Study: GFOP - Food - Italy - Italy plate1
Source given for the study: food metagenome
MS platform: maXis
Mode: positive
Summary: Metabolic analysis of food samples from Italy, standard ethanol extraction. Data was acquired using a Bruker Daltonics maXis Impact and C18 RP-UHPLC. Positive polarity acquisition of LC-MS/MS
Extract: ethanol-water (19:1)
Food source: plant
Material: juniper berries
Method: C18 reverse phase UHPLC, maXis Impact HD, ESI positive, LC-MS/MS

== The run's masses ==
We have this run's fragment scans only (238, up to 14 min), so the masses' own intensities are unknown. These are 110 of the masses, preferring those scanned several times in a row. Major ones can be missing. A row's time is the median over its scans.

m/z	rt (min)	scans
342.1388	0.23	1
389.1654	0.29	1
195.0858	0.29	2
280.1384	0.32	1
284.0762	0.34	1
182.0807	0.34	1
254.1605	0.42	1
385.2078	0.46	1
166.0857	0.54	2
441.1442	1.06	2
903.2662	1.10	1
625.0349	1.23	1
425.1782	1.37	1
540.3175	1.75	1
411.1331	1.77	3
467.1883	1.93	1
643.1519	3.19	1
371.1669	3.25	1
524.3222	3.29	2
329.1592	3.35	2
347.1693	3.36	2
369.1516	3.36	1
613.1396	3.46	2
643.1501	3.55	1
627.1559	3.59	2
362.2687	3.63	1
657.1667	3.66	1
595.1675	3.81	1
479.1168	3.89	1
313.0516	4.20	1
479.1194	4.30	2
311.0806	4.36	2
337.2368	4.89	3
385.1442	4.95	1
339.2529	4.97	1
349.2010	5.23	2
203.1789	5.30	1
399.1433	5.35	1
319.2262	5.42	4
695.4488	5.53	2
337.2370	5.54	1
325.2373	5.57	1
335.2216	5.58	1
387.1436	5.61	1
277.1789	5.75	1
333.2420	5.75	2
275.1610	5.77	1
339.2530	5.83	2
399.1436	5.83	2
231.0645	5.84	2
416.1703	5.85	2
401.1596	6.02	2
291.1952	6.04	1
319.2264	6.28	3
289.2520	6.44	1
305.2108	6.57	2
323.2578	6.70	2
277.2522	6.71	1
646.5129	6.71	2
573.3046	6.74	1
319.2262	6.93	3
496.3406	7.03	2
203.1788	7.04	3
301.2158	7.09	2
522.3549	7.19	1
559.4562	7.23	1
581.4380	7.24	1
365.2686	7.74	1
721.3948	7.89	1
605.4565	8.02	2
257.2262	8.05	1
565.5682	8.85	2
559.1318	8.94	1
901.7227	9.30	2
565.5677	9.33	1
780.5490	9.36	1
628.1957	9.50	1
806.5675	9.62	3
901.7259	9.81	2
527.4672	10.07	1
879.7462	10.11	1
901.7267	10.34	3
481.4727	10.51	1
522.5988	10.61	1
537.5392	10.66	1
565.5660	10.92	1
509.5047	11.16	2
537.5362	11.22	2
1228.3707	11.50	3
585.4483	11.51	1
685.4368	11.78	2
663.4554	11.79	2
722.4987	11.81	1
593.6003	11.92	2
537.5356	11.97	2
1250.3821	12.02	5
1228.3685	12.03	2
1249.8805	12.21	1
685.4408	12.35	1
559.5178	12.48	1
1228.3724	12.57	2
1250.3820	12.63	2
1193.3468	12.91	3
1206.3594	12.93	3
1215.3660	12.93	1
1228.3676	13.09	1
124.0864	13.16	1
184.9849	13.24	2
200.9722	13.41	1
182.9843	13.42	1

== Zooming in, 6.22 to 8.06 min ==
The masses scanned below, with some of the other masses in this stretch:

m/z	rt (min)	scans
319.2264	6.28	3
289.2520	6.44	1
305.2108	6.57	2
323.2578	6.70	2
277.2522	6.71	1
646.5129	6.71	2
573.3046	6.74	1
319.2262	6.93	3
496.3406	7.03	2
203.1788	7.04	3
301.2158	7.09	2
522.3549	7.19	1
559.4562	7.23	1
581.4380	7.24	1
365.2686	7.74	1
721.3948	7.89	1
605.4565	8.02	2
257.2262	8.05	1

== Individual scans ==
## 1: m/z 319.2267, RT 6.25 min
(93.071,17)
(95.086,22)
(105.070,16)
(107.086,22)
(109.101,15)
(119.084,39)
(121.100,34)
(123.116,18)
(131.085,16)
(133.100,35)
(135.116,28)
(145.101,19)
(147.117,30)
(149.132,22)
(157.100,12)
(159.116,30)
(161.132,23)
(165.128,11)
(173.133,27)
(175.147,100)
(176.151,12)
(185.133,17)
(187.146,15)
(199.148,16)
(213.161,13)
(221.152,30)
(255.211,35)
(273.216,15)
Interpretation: The ion is C20H31O3+. (p = 0.99).
Fragment ions: 255.211 C19H27+ (CH2O2 + H2O lost); 221.152 C14H21O2+ (C6H10O lost); 199.148 C15H19+; 185.133 C14H17+; 175.147 C13H19+; 173.133 C13H17+; 161.132 C12H17+; 159.116 C12H15+; 157.100 C12H13+; 149.132 C11H17+; 147.117 C11H15+; 145.101 C11H13+; 135.116 C10H15+; 133.100 C10H13+; 131.085 C10H11+; 123.116 C9H15+; 121.100 C9H13+; 119.084 C9H11+; 109.101 C8H13+; 107.086 C8H11+; 105.070 C8H9+; 95.086 C7H11+

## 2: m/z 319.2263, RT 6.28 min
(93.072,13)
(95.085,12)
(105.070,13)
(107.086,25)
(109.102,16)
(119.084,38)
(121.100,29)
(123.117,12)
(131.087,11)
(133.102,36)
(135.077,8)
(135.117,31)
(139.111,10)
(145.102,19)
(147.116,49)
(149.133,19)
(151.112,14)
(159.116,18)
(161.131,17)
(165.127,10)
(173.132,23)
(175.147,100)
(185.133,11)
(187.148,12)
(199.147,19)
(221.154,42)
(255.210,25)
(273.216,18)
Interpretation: The ion is C20H31O3+. (p = 0.99).
Fragment ions: 255.210 C19H27+ (CH2O2 + H2O lost); 221.154 C14H21O2+ (C6H10O lost); 199.147 C15H19+; 187.148 C14H19+; 175.147 C13H19+; 173.132 C13H17+; 165.127 C11H17O+; 161.131 C12H17+; 159.116 C12H15+; 151.112 C10H15O+; 147.116 C11H15+; 145.102 C11H13+; 139.111 C9H15O+; 135.117 C10H15+; 123.117 C9H15+; 119.084 C9H11+; 109.102 C8H13+; 107.086 C8H11+; 105.070 C8H9+; 95.085 C7H11+

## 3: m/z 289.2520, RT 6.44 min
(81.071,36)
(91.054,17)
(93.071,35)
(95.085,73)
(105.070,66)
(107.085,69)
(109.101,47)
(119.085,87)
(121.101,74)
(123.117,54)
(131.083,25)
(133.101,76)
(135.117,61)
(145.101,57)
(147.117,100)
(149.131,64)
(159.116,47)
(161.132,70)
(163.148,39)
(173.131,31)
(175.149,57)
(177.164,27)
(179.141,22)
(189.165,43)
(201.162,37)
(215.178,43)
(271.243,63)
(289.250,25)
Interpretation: The ion is C20H33O+. (p = 1.00).
Fragment ions: 289.250 C20H33O+ (precursor); 215.178 C16H23+ (C4H10O lost); 201.162 C15H21+ (C5H12O lost); 177.164 C13H21+; 173.131 C13H17+; 163.148 C12H19+; 161.132 C12H17+; 159.116 C12H15+; 149.131 C11H17+; 147.117 C11H15+; 145.101 C11H13+; 135.117 C10H15+; 133.101 C10H13+; 123.117 C9H15+; 121.101 C9H13+; 119.085 C9H11+; 109.101 C8H13+; 107.085 C8H11+; 105.070 C8H9+; 95.085 C7H11+; 91.054 C7H7+
Possible structures for C20H32O [M+H]+ (probability): Ethylestrenol, CCC1(O)CCC2C3CCC4=CCCCC4C3CCC21C 11%; not listed 89%

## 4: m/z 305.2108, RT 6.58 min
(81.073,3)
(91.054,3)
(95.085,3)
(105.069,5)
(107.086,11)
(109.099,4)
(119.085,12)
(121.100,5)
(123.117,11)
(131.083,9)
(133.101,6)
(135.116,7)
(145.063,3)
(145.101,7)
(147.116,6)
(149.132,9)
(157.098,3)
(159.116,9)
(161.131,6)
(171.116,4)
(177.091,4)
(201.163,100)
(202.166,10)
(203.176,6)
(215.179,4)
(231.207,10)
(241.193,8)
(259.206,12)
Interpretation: The ion is C19H29O3+. (p = 1.00).
Fragment ions: 259.206 C18H27O+ (CH2O2 lost); 241.193 C18H25+ (CH2O2 + H2O lost); 201.163 C15H21+; 177.091 C11H13O2+; 171.116 C13H15+; 159.116 C12H15+; 149.132 C11H17+; 147.116 C11H15+; 145.101 C11H13+; 135.116 C10H15+; 133.101 C10H13+; 123.117 C9H15+; 121.100 C9H13+; 119.085 C9H11+; 107.086 C8H11+; 105.069 C8H9+

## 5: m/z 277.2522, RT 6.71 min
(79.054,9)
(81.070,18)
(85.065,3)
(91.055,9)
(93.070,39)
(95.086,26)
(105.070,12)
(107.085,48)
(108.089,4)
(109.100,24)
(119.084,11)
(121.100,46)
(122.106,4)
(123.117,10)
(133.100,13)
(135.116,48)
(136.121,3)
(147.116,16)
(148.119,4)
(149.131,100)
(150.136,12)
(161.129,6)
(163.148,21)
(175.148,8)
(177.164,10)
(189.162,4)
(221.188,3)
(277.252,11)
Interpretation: The ion is C19H33O+. (p = 1.00).
Fragment ions: 277.252 C19H33O+ (precursor); 177.164 C13H21+; 175.148 C13H19+; 163.148 C12H19+; 149.131 C11H17+; 147.116 C11H15+; 135.116 C10H15+; 133.100 C10H13+; 123.117 C9H15+; 121.100 C9H13+; 119.084 C9H11+; 109.100 C8H13+; 107.085 C8H11+; 105.070 C8H9+; 95.086 C7H11+; 93.070 C7H9+; 91.055 C7H7+; 81.070 C6H9+; 79.054 C6H7+

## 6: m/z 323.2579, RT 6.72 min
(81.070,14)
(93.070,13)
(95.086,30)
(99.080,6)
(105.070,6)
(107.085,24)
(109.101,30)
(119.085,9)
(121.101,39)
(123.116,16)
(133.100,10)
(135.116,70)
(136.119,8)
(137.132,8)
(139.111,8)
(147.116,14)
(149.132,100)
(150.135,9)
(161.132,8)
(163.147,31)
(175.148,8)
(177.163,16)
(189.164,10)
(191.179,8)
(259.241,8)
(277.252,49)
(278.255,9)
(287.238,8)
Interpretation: C20H34O3, seen as [M+H]+. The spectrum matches Imbricatolic Acid, C=C1CCC2C(C)(C(=O)O)CCCC2(C)C1CCC(C)CCO (MSI level 2).
Fragment ions: 287.238 C20H31O+ (2 H2O lost); 277.252 C19H33O+ (CH2O2 lost); 259.241 C19H31+ (CH2O2 + H2O lost); 191.179 C14H23+; 189.164 C14H21+; 177.163 C13H21+; 175.148 C13H19+; 163.147 C12H19+; 161.132 C12H17+; 149.132 C11H17+; 147.116 C11H15+; 139.111 C9H15O+; 137.132 C10H17+; 135.116 C10H15+; 133.100 C10H13+; 123.116 C9H15+; 121.101 C9H13+; 119.085 C9H11+; 109.101 C8H13+; 107.085 C8H11+; 105.070 C8H9+; 99.080 C6H11O+; 95.086 C7H11+; 93.070 C7H9+; 81.070 C6H9+

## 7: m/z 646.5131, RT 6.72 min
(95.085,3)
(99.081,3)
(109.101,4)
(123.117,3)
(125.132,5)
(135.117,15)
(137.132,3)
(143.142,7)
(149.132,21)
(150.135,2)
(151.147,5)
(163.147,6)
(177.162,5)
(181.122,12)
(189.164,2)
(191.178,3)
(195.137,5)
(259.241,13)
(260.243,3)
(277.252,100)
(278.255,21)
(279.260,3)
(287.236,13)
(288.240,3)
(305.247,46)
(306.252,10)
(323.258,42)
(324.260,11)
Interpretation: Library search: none. No formula scored well. By mass alone: 163.147 C12H19+, 149.132 C11H17+, 135.117 C10H15+.

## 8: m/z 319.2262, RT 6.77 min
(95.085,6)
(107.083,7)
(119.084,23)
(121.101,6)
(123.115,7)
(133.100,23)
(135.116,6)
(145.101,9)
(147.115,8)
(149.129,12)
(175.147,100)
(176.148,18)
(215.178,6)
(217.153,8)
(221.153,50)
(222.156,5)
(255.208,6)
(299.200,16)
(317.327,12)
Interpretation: The ion is C20H31O3+. (p = 0.99).
Fragment ions: 255.208 C19H27+ (CH2O2 + H2O lost); 221.153 C14H21O2+ (C6H10O lost); 215.178 C16H23+; 175.147 C13H19+; 145.101 C11H13+; 135.116 C10H15+; 133.100 C10H13+; 121.101 C9H13+; 95.085 C7H11+

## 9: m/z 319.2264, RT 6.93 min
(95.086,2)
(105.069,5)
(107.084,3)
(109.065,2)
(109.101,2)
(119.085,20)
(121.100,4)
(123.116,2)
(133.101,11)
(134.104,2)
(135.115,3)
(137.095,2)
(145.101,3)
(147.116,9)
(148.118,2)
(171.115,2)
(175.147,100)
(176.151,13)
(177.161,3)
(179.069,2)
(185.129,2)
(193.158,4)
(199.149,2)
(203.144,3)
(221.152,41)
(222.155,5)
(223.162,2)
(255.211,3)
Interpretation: The ion is C20H31O3+. (p = 0.99).
Fragment ions: 221.152 C14H21O2+ (C6H10O lost); 175.147 C13H19+; 147.116 C11H15+; 133.101 C10H13+; 121.100 C9H13+; 119.085 C9H11+; 105.069 C8H9+

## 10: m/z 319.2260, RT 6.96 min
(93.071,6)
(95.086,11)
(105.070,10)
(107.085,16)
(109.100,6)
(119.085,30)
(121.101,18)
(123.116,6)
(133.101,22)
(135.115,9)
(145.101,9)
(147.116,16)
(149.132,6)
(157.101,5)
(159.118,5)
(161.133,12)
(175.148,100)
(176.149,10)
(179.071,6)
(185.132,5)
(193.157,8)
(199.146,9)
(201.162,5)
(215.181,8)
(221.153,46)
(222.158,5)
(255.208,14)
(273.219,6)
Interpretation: The ion is C20H31O3+. (p = 0.99).
Fragment ions: 221.153 C14H21O2+ (C6H10O lost); 193.157 C13H21O+; 185.132 C14H17+; 175.148 C13H19+; 157.101 C12H13+; 149.132 C11H17+; 147.116 C11H15+; 145.101 C11H13+; 133.101 C10H13+; 123.116 C9H15+; 121.101 C9H13+; 119.085 C9H11+; 107.085 C8H11+; 105.070 C8H9+; 95.086 C7H11+

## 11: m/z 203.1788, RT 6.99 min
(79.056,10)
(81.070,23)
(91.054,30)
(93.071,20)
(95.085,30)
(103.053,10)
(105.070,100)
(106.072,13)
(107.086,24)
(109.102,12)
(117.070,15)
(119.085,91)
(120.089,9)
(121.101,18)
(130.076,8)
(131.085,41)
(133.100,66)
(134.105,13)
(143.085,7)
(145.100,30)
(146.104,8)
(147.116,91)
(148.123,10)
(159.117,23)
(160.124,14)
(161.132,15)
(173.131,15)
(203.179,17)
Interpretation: The ion is C15H23+. (p = 1.00).
Fragment ions: 203.179 C15H23+ (precursor); 173.131 C13H17+ (C2H6 lost); 161.132 C12H17+ (C3H6 lost); 160.124 C12H16+•; 147.116 C11H15+ (C4H8 lost); 145.100 C11H13+ (C4H10 lost); 133.100 C10H13+ (C5H10 lost); 131.085 C10H11+ (C5H12 lost); 121.101 C9H13+ (C6H10 lost); 119.085 C9H11+ (C6H12 lost); 117.070 C9H9+ (C6H14 lost); 109.102 C8H13+ (C7H10 lost); 107.086 C8H11+ (C7H12 lost); 105.070 C8H9+ (C7H14 lost); 103.053 C8H7+; 95.085 C7H11+; 91.054 C7H7+; 81.070 C6H9+

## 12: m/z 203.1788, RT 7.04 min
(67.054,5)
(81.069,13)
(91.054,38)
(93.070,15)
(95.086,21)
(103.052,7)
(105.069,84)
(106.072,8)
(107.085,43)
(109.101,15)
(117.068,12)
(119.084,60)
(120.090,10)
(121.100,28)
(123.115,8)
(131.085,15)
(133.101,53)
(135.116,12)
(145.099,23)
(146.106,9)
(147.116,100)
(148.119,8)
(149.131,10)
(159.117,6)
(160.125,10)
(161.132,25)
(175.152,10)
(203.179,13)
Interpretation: The ion is C15H23+. (p = 1.00).
Fragment ions: 203.179 C15H23+ (precursor); 161.132 C12H17+ (C3H6 lost); 160.125 C12H16+•; 159.117 C12H15+ (C3H8 lost); 147.116 C11H15+ (C4H8 lost); 135.116 C10H15+ (C5H8 lost); 133.101 C10H13+ (C5H10 lost); 131.085 C10H11+ (C5H12 lost); 119.084 C9H11+ (C6H12 lost); 109.101 C8H13+ (C7H10 lost); 107.085 C8H11+ (C7H12 lost); 105.069 C8H9+ (C7H14 lost); 95.086 C7H11+; 93.070 C7H9+; 91.054 C7H7+; 81.069 C6H9+; 67.054 C5H7+

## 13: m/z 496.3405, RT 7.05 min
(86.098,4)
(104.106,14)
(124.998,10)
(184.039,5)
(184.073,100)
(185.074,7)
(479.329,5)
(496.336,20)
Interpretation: lysophosphatidylcholine; LPC 16:0; C24H50NO7P; [M+H]+.
Fragment ions: 496.336 C24H51NO7P+ (precursor); 184.073 C5H15NO4P+; 104.106 C5H14NO+

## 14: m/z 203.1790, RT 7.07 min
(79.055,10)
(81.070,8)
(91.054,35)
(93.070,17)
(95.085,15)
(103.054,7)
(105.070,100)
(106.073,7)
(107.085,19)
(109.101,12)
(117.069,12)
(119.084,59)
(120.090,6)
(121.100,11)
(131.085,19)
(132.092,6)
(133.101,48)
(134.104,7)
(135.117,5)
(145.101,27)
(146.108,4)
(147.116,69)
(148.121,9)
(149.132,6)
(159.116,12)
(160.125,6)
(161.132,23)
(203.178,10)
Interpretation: The ion is C15H23+. (p = 1.00).
Fragment ions: 203.178 C15H23+ (precursor); 161.132 C12H17+ (C3H6 lost); 159.116 C12H15+ (C3H8 lost); 149.132 C11H17+ (C4H6 lost); 147.116 C11H15+ (C4H8 lost); 145.101 C11H13+ (C4H10 lost); 135.117 C10H15+ (C5H8 lost); 133.101 C10H13+ (C5H10 lost); 131.085 C10H11+ (C5H12 lost); 121.100 C9H13+ (C6H10 lost); 119.084 C9H11+ (C6H12 lost); 117.069 C9H9+ (C6H14 lost); 109.101 C8H13+ (C7H10 lost); 107.085 C8H11+ (C7H12 lost); 105.070 C8H9+ (C7H14 lost); 103.054 C8H7+; 95.085 C7H11+; 93.070 C7H9+; 91.054 C7H7+; 81.070 C6H9+; 79.055 C6H7+

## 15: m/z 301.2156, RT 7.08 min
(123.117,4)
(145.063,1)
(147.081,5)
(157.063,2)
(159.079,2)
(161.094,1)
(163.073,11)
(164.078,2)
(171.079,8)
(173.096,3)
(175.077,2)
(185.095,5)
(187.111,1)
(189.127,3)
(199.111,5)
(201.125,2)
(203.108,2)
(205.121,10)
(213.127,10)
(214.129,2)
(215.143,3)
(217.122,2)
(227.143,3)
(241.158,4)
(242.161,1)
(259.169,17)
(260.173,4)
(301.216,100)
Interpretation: Likely formula C20H28O2 ([M+H]+, ion C20H29O2+). (p = 0.75). Class: Prenol lipids.
Fragment ions: 301.216 C20H29O2+ (precursor); 259.169 C17H23O2+ (C3H6 lost); 241.158 C17H21O+ (C3H8O lost); 227.143 C16H19O+ (C4H10O lost); 217.122 C14H17O2+ (C6H12 lost); 215.143 C15H19O+ (C5H10O lost); 213.127 C15H17O+ (C5H12O lost); 205.121 C13H17O2+ (C7H12 lost); 199.111 C14H15O+; 189.127 C13H17O+; 187.111 C13H15O+; 185.095 C13H13O+; 173.096 C12H13O+; 171.079 C12H11O+; 159.079 C11H11O+; 147.081 C10H11O+; 145.063 C10H9O+; 123.117 C9H15+
Possible structures for C20H28O2 [M+H]+ (probability): Sugiol, CC(C)c1cc2c(cc1O)C1(C)CCCC(C)(C)C1CC2=O 18%; CC(C)c1cc2c(cc1O)C(=O)CC1C(C)(C)CCCC21C 9%; CC(C)c1c(O)ccc2c1CC(=O)C1C(C)(C)CCCC21C 8%; CC(C)c1c(O)ccc2c1CC1OCC3(C)CCCC2(C)C13 5%; not listed 60%

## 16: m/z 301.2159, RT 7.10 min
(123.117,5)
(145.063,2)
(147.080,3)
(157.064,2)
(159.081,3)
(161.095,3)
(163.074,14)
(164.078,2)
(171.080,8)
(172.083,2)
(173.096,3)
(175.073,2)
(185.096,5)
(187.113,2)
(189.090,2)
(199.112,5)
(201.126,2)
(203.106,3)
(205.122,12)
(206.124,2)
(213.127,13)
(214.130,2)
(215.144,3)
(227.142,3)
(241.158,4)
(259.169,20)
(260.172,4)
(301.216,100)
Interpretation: Likely formula C20H28O2 ([M+H]+, ion C20H29O2+). (p = 0.75).
Fragment ions: 301.216 C20H29O2+ (precursor); 259.169 C17H23O2+ (C3H6 lost); 241.158 C17H21O+ (C3H8O lost); 227.142 C16H19O+ (C4H10O lost); 213.127 C15H17O+ (C5H12O lost); 205.122 C13H17O2+ (C7H12 lost); 203.106 C13H15O2+ (C7H14 lost); 201.126 C14H17O+; 199.112 C14H15O+; 189.090 C12H13O2+; 185.096 C13H13O+; 173.096 C12H13O+; 171.080 C12H11O+; 163.074 C10H11O2+; 161.095 C11H13O+; 157.064 C11H9O+; 147.080 C10H11O+; 123.117 C9H15+
Possible structures for C20H28O2 [M+H]+ (probability): Sugiol, CC(C)c1cc2c(cc1O)C1(C)CCCC(C)(C)C1CC2=O 18%; CC(C)c1cc2c(cc1O)C(=O)CC1C(C)(C)CCCC21C 9%; CC(C)c1c(O)ccc2c1CC(=O)C1C(C)(C)CCCC21C 8%; CC(C)c1c(O)ccc2c1CC1OCC3(C)CCCC2(C)C13 5%; not listed 60%

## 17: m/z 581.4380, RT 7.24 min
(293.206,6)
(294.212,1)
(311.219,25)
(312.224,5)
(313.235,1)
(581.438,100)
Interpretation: Likely formula C32H62O7 ([M+Na]+, ion C32H62NaO7+). (p = 0.94).
Fragment ions: 581.438 C32H62NaO7+ (precursor); 293.206 C16H30NaO3+

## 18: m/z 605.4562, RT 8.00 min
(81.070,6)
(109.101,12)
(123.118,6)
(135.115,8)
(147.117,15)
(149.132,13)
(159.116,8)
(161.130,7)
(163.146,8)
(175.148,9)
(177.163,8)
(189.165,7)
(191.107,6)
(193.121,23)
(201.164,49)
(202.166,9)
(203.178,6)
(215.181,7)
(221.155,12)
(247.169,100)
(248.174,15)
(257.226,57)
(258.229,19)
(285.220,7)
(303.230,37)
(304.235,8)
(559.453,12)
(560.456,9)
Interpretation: The ion is C40H61O4+. (p = 0.94).
Fragment ions: 303.230 C20H31O2+; 285.220 C20H29O+; 257.226 C19H29+; 247.169 C16H23O2+; 203.178 C15H23+; 201.164 C15H21+; 193.121 C12H17O2+; 177.163 C13H21+; 175.148 C13H19+; 159.116 C12H15+; 149.132 C11H17+; 147.117 C11H15+; 135.115 C10H15+; 109.101 C8H13+; 81.070 C6H9+

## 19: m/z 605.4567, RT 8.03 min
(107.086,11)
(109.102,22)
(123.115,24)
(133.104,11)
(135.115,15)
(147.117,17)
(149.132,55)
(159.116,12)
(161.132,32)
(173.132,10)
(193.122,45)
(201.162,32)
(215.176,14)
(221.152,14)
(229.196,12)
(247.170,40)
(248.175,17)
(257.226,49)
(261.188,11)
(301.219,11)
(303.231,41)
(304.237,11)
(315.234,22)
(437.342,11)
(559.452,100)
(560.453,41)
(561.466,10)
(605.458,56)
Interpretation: The ion is C40H61O4+. This scan alone may not settle the call. (p = 0.92).
Fragment ions: 605.458 C40H61O4+ (precursor); 561.466 C39H61O2+ (CO2 lost); 559.452 C39H59O2+ (CH2O2 lost); 437.342 C30H45O2+; 303.231 C20H31O2+; 257.226 C19H29+; 247.170 C16H23O2+; 221.152 C14H21O2+; 201.162 C15H21+; 193.122 C12H17O2+; 173.132 C13H17+; 161.132 C12H17+; 159.116 C12H15+; 149.132 C11H17+; 147.117 C11H15+; 107.086 C8H11+

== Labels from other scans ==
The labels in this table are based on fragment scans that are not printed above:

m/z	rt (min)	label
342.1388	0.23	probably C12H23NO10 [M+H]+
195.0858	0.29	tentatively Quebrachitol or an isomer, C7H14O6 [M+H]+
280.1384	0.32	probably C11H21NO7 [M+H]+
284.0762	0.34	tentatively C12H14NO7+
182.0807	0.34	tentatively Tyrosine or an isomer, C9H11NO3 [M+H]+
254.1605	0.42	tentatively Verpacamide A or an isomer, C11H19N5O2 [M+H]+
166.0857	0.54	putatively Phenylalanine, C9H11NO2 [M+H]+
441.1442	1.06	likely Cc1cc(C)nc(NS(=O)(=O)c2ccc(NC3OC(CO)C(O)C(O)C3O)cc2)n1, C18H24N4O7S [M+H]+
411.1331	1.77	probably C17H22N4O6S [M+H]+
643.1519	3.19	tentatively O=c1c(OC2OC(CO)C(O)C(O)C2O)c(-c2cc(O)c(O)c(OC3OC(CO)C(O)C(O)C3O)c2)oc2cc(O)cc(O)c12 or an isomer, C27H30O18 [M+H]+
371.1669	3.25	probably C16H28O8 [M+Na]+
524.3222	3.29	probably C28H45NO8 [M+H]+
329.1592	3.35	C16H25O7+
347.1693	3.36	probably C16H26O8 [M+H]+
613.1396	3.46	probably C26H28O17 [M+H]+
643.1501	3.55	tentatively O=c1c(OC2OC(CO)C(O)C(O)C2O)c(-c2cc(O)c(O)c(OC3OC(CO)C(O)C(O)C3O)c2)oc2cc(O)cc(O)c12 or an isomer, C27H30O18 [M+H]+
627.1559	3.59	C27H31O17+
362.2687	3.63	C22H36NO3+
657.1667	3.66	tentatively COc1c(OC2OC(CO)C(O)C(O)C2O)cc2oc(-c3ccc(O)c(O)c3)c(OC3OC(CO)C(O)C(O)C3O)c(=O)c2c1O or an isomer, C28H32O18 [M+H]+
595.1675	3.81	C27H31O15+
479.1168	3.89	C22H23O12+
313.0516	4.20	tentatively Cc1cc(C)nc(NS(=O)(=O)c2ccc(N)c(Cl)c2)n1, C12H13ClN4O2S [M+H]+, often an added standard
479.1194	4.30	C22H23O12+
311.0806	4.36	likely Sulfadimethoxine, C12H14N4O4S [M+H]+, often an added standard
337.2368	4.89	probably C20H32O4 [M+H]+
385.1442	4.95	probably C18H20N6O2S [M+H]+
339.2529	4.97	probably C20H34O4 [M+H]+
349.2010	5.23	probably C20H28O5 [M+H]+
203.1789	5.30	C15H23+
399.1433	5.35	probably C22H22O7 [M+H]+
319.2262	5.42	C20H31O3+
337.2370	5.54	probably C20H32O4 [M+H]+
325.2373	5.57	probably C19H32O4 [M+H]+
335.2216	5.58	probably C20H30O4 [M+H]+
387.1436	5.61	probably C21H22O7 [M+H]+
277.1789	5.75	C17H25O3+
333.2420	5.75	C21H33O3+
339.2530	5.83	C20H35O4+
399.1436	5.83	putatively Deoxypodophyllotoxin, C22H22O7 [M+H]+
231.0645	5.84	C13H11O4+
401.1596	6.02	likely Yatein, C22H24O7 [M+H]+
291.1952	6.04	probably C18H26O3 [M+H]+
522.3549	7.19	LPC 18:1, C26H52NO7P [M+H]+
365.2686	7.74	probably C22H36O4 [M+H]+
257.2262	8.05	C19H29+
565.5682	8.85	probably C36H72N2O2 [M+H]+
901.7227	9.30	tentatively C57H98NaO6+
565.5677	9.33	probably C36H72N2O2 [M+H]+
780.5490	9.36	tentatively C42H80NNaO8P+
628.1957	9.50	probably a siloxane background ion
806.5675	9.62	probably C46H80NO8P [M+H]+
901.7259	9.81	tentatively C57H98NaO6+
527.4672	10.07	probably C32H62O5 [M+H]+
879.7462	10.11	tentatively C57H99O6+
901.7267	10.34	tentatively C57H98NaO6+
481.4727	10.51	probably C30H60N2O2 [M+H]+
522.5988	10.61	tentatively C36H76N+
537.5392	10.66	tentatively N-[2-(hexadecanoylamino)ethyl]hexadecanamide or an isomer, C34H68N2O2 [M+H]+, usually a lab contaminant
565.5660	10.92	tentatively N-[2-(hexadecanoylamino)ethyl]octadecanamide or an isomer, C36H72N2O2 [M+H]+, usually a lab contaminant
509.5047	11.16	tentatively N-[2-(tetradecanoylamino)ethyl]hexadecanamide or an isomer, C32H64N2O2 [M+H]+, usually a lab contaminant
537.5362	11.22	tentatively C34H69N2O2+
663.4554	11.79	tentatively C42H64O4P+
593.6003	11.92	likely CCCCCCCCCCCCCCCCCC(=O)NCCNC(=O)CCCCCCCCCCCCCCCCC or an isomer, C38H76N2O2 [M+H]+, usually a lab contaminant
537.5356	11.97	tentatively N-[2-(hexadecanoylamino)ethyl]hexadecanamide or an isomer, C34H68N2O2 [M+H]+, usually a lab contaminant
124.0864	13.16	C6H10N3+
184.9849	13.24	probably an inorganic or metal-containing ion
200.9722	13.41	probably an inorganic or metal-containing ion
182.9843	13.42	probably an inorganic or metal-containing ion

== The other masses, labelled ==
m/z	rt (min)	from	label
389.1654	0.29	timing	probably [2M+H]+ of the molecule that gives 195.0858 (tentatively Quebrachitol or an isomer)
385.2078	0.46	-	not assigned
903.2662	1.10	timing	probably [2M+Na]+ of the molecule that gives 441.1442 (C18H24N4O7S)
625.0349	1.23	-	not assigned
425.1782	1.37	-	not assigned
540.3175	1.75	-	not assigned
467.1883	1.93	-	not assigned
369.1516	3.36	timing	probably [M+Na]+ of the molecule that gives 347.1693 (C16H26O8)
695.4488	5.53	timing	probably [2M+Na]+ of the molecule that gives 337.2370 (C20H32O4)
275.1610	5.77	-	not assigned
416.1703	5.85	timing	probably [M+NH4]+ of the molecule that gives 399.1436 (putatively Deoxypodophyllotoxin)
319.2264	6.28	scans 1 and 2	C20H31O3+
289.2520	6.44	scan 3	C20H33O+
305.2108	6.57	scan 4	C19H29O3+
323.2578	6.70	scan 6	putatively Imbricatolic Acid, C20H34O3 [M+H]+
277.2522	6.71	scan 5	C19H33O+
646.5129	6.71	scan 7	not assigned
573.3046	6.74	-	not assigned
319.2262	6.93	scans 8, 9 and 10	C20H31O3+
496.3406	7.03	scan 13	LPC 16:0, C24H50NO7P [M+H]+
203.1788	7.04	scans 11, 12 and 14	C15H23+
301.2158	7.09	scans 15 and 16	probably C20H28O2 [M+H]+
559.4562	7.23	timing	probably [M+H]+ of the molecule that gives 581.4380 (C32H62O7)
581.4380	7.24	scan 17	probably C32H62O7 [M+Na]+
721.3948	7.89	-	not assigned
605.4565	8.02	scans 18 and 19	C40H61O4+
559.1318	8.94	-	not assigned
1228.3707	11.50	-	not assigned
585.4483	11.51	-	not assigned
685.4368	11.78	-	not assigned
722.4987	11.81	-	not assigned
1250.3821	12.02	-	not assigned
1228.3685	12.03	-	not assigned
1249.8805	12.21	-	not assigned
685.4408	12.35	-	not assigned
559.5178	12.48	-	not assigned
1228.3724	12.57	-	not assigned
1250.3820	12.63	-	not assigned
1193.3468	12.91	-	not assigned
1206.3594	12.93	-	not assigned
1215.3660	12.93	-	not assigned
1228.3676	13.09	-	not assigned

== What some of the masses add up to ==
- At 0.29 min, 2 masses probably come from one molecule, tentatively Quebrachitol or an isomer (C7H14O6): 195.0858 [M+H]+ and 389.1654 [2M+H]+.
- At 1.06 min, 2 masses probably come from one molecule, likely Cc1cc(C)nc(NS(=O)(=O)c2ccc(NC3OC(CO)C(O)C(O)C3O)cc2)n1 (C18H24N4O7S): 441.1442 [M+H]+ and 903.2662 [2M+Na]+.
- At 3.36 min, 2 masses probably come from one molecule, C16H26O8: 347.1693 [M+H]+ and 369.1516 [M+Na]+.
- At 5.54 min, 2 masses probably come from one molecule, C20H32O4: 337.2370 [M+H]+ and 695.4488 [2M+Na]+.
- At 5.83 min, 2 masses probably come from one molecule, putatively Deoxypodophyllotoxin (C22H22O7): 399.1436 [M+H]+ and 416.1703 [M+NH4]+.
- At 7.24 min, 2 masses probably come from one molecule, C32H62O7: 581.4380 [M+Na]+ and 559.4562 [M+H]+.